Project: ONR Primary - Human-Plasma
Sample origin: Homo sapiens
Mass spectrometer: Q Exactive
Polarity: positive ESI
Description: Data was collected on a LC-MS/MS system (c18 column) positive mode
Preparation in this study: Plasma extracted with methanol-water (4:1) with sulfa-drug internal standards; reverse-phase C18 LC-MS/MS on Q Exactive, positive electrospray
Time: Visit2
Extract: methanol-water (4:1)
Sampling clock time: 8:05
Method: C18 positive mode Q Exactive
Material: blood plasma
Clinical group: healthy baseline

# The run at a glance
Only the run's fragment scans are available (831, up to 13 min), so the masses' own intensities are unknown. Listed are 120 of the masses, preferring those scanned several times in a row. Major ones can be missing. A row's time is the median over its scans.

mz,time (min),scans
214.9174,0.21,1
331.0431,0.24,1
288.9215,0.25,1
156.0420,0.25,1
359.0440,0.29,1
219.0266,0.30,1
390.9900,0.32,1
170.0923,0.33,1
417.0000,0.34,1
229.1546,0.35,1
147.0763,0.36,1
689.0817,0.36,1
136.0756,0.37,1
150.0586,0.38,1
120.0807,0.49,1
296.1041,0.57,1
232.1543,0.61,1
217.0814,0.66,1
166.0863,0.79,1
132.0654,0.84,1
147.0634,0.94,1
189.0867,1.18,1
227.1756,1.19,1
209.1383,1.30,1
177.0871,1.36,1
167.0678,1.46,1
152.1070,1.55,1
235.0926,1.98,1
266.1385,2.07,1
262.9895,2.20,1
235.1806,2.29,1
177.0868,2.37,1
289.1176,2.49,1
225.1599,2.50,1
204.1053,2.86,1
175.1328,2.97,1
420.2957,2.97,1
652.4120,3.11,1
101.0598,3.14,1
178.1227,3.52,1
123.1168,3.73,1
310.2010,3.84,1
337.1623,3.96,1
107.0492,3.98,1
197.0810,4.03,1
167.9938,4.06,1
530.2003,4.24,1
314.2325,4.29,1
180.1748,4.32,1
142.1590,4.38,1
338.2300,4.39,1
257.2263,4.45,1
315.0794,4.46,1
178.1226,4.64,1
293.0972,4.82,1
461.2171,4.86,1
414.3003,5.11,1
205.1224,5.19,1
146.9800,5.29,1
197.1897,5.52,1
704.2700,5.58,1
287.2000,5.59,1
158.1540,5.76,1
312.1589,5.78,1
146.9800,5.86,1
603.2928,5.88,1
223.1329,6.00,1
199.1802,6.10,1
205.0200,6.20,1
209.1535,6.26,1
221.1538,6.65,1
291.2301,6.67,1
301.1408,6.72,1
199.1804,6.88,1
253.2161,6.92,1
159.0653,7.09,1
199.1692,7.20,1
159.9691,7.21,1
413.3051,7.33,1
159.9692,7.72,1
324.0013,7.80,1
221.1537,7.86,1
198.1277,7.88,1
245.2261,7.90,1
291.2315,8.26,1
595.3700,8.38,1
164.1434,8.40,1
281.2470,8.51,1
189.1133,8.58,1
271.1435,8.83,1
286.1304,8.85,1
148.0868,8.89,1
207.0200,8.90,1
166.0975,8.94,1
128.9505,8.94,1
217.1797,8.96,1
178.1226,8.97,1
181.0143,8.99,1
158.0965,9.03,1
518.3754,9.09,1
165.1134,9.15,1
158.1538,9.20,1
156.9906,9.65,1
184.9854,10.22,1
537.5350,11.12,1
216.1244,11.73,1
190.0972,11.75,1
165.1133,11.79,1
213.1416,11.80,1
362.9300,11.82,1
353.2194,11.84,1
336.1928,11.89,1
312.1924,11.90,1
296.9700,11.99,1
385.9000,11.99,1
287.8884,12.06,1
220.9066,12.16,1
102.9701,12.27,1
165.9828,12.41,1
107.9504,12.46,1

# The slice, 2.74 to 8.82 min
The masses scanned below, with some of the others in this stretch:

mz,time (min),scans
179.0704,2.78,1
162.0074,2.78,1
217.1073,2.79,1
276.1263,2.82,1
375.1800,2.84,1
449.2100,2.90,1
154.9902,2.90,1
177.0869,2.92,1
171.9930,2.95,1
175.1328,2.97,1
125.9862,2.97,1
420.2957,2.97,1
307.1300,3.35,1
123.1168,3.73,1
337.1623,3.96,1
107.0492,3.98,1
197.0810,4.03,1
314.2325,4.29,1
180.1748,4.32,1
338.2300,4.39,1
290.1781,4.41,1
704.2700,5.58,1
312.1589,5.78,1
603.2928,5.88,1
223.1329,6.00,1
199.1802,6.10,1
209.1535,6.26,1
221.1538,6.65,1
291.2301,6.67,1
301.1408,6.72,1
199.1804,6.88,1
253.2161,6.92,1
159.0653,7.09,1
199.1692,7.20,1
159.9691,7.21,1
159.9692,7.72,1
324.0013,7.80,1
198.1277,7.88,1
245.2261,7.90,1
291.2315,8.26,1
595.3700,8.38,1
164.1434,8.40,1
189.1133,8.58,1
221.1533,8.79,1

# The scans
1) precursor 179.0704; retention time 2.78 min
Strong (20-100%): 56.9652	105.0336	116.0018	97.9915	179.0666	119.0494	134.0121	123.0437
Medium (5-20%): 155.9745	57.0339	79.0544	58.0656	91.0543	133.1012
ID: Best ion formula, uncertain: C10H11O3+. This spectrum alone may not be enough to confirm it.

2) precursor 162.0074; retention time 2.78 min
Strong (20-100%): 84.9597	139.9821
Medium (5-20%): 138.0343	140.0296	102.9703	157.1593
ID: Likely inorganic or metal-containing ion.

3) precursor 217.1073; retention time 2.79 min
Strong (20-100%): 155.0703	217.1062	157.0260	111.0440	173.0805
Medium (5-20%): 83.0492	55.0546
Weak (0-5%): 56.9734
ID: Likely formula C10H16O5 ([M+H]+, ion C10H17O5+).
Assigned peaks:
55.0546 = C4H7+ loss of C6H10O5
83.0492 = C5H7O+ loss of C5H10O4
111.0440 = C6H7O2+ loss of C4H10O3
155.0703 = C8H11O3+ loss of C2H6O2
173.0805 = C8H13O4+ loss of C2H4O
217.1062 = precursor

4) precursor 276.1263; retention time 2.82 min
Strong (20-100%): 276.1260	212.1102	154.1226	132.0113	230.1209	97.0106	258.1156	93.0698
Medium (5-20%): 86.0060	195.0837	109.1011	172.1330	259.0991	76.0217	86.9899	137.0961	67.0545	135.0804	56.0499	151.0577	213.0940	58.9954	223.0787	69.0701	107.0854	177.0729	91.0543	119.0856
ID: [M+H]+ of C12H21NO4S; best candidate, uncertain: 2-(7-carboxyheptyl)-1,3-thiazolidine-4-carboxylic acid, O=C(O)CCCCCCCC1NC(C(=O)O)CS1. Class: Carboxylic acids and derivatives.
Candidates for C12H21NO4S [M+H]+, with the chance of each:
0.68 2-(7-carboxyheptyl)-1,3-thiazolidine-4-carboxylic acid, O=C(O)CCCCCCCC1NC(C(=O)O)CS1
0.32 something else
Assigned peaks:
56.0499 = C3H6N+
58.9954 = C2H3S+
67.0545 = C5H7+
69.0701 = C5H9+
76.0217 = C2H6NS+
86.0060 = C3H4NS+ loss of C9H18O4
86.9899 = C3H3OS+ loss of C9H19NO3
91.0543 = C7H7+
93.0698 = C7H9+ loss of C5H13NO4S
97.0106 = C5H5S+ loss of C7H17NO4
107.0854 = C8H11+ loss of C4H11NO4S
109.1011 = C8H13+ loss of C4H9NO4S
119.0856 = C9H11+
132.0113 = C4H6NO2S+ loss of C8H16O2
135.0804 = C9H11O+
137.0961 = C9H13O+ loss of C3H9NO3S
151.0577 = C9H11S+
154.1226 = C9H16NO+ loss of C3H6O3S
172.1330 = C9H18NO2+ loss of C3H4O2S
177.0729 = C11H13S+
195.0837 = C11H15OS+
212.1102 = C11H18NOS+ loss of CH2O2 + H2O
213.0940 = C11H17O2S+ loss of CH5NO2
223.0787 = C12H15O2S+ loss of 2 H2O + NH3
230.1209 = C11H20NO2S+ loss of CH2O2
258.1156 = C12H20NO3S+ loss of H2O
259.0991 = C12H19O4S+ loss of NH3
276.1260 = precursor

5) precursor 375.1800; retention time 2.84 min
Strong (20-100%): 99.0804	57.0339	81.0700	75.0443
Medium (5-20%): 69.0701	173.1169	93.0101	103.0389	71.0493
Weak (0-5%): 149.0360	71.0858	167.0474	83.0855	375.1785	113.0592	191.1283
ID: Small ions: 173.1169 C9H17O3+, 103.0389 C4H7O3+, 99.0804 C6H11O+, 81.0700 C6H9+, 75.0443 C3H7O2+, 71.0493 C4H7O+, 69.0701 C5H9+, 57.0339 C3H5O+. Formula: undetermined. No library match.

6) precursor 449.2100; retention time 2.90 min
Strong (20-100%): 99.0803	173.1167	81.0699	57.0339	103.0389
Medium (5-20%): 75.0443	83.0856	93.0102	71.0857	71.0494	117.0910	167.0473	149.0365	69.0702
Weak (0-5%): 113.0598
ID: Small ions: 117.0910 C6H13O2+, 103.0389 C4H7O3+, 99.0803 C6H11O+, 83.0856 C6H11+, 81.0699 C6H9+, 75.0443 C3H7O2+, 71.0857 C5H11+, 71.0494 C4H7O+, 69.0702 C5H9+, 57.0339 C3H5O+. Formula: undetermined. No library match.

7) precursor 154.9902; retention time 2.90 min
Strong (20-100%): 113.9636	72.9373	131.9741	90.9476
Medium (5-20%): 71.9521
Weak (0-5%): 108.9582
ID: Likely inorganic or metal-containing ion.

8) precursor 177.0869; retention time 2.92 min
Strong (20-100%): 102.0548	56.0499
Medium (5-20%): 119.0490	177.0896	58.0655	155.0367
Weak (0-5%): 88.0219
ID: Likely Ethylenediaminediacetic acid, O=C(O)CNCCNCC(=O)O (C6H12N2O4, [M+H]+).
Candidates for C6H12N2O4 [M+H]+, with the chance of each:
0.71 Ethylenediaminediacetic acid, O=C(O)CNCCNCC(=O)O
0.11 2-[2-aminoethyl(carboxymethyl)amino]acetic acid, NCCN(CC(=O)O)CC(=O)O
0.18 something else
Assigned peaks:
56.0499 = C3H6N+ loss of C3H7NO4
58.0655 = C3H8N+ loss of C3H5NO4
102.0548 = C4H8NO2+ (piece *CCNCC(=O)O)

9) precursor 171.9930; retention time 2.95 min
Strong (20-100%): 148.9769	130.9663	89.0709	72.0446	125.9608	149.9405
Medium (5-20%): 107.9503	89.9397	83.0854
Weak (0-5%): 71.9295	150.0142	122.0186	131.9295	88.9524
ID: Likely inorganic or metal-containing ion.

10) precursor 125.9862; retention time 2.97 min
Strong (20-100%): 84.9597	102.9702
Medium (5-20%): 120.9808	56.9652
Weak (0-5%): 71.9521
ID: Likely calcium adduct ion: CaC3H4NO2+.

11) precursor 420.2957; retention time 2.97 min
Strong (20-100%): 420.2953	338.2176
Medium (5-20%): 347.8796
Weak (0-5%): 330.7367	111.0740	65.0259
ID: Candidate ion formulas, none certain: C21H42NO7+ 0.15. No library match.

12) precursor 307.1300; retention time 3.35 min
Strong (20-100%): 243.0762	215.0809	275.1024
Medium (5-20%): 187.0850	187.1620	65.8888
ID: Best ion formula, uncertain: C15H24KO4+. This ion alone may not settle the call.

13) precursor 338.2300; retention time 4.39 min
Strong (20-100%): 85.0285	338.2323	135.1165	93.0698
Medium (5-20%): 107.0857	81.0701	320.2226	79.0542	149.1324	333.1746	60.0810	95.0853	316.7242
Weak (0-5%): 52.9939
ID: Small ions: 135.1165 C10H15+, 107.0857 C8H11+, 95.0853 C7H11+, 93.0698 C7H9+, 85.0285 C4H5O2+, 81.0701 C6H9+, 79.0542 C6H7+, 60.0810 C3H10N+. Often a marker: 85.0285 (the acylcarnitine marker); isomers are possible. Candidate ion formulas, none certain: C17H33NNaO4+ 0.37. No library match.

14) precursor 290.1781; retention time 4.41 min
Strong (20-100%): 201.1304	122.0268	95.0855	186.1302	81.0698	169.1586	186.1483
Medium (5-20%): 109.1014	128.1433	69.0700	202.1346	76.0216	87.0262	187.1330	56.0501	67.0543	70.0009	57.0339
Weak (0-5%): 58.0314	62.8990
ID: Likely formula C14H27NO3S ([M+H]+, ion C14H28NO3S+).
Assigned peaks:
56.0501 = C3H6N+
57.0339 = C3H5O+
67.0543 = C5H7+
69.0700 = C5H9+
76.0216 = C2H6NS+
81.0698 = C6H9+
87.0262 = C4H7S+
95.0855 = C7H11+ loss of C7H17NO3S
109.1014 = C8H13+ loss of C6H15NO3S
122.0268 = C3H8NO2S+ loss of C11H20O
128.1433 = C8H18N+ loss of C6H10O3S
169.1586 = C11H21O+ loss of C3H7NO2S
186.1302 = C10H20NS+ loss of C4H8O3
186.1483 = C10H20NO2+ loss of C4H8OS
201.1304 = C11H21OS+ loss of C3H7NO2

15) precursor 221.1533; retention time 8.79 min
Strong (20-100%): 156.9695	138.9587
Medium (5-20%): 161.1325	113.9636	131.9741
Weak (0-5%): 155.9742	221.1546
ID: Best ion formula, uncertain: C14H21O2+. This spectrum alone may not be enough to confirm it. Much of the strong signal is not assigned to this ion.

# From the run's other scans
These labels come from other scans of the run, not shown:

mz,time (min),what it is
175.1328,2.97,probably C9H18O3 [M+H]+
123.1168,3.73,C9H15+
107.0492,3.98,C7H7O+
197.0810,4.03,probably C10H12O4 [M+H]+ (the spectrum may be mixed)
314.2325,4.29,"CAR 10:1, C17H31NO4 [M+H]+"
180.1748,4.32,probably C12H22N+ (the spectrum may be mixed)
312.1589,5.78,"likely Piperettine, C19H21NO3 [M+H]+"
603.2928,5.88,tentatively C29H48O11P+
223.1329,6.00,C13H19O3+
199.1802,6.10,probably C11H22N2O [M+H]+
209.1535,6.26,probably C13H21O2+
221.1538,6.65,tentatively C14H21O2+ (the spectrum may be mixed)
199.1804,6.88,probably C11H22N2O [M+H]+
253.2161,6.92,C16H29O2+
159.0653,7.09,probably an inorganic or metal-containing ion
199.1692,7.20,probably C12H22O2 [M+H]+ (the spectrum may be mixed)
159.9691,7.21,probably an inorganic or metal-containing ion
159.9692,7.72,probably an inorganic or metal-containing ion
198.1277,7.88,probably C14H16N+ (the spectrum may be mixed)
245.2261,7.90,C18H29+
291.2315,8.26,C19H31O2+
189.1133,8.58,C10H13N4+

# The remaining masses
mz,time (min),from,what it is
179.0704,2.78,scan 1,tentatively C10H11O3+
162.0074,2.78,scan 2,probably an inorganic or metal-containing ion
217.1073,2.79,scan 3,probably C10H16O5 [M+H]+
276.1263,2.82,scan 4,"tentatively 2-(7-carboxyheptyl)-1,3-thiazolidine-4-carboxylic acid, C12H21NO4S [M+H]+"
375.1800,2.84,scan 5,unassigned
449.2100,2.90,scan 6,unassigned
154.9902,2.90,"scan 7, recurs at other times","probably an inorganic or metal-containing ion (perhaps background, or a peak's tail)"
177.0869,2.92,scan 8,"likely Ethylenediaminediacetic acid, C6H12N2O4 [M+H]+"
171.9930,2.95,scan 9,probably an inorganic or metal-containing ion
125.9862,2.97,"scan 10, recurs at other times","probably a calcium adduct ion (perhaps background, or a peak's tail)"
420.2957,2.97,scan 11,unassigned
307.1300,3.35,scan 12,tentatively C15H24KO4+
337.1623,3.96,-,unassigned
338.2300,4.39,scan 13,unassigned
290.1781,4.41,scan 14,probably C14H27NO3S [M+H]+
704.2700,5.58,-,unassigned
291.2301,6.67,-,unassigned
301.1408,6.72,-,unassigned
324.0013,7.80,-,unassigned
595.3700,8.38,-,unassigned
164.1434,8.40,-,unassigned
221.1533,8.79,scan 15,tentatively C14H21O2+ (the spectrum may be mixed)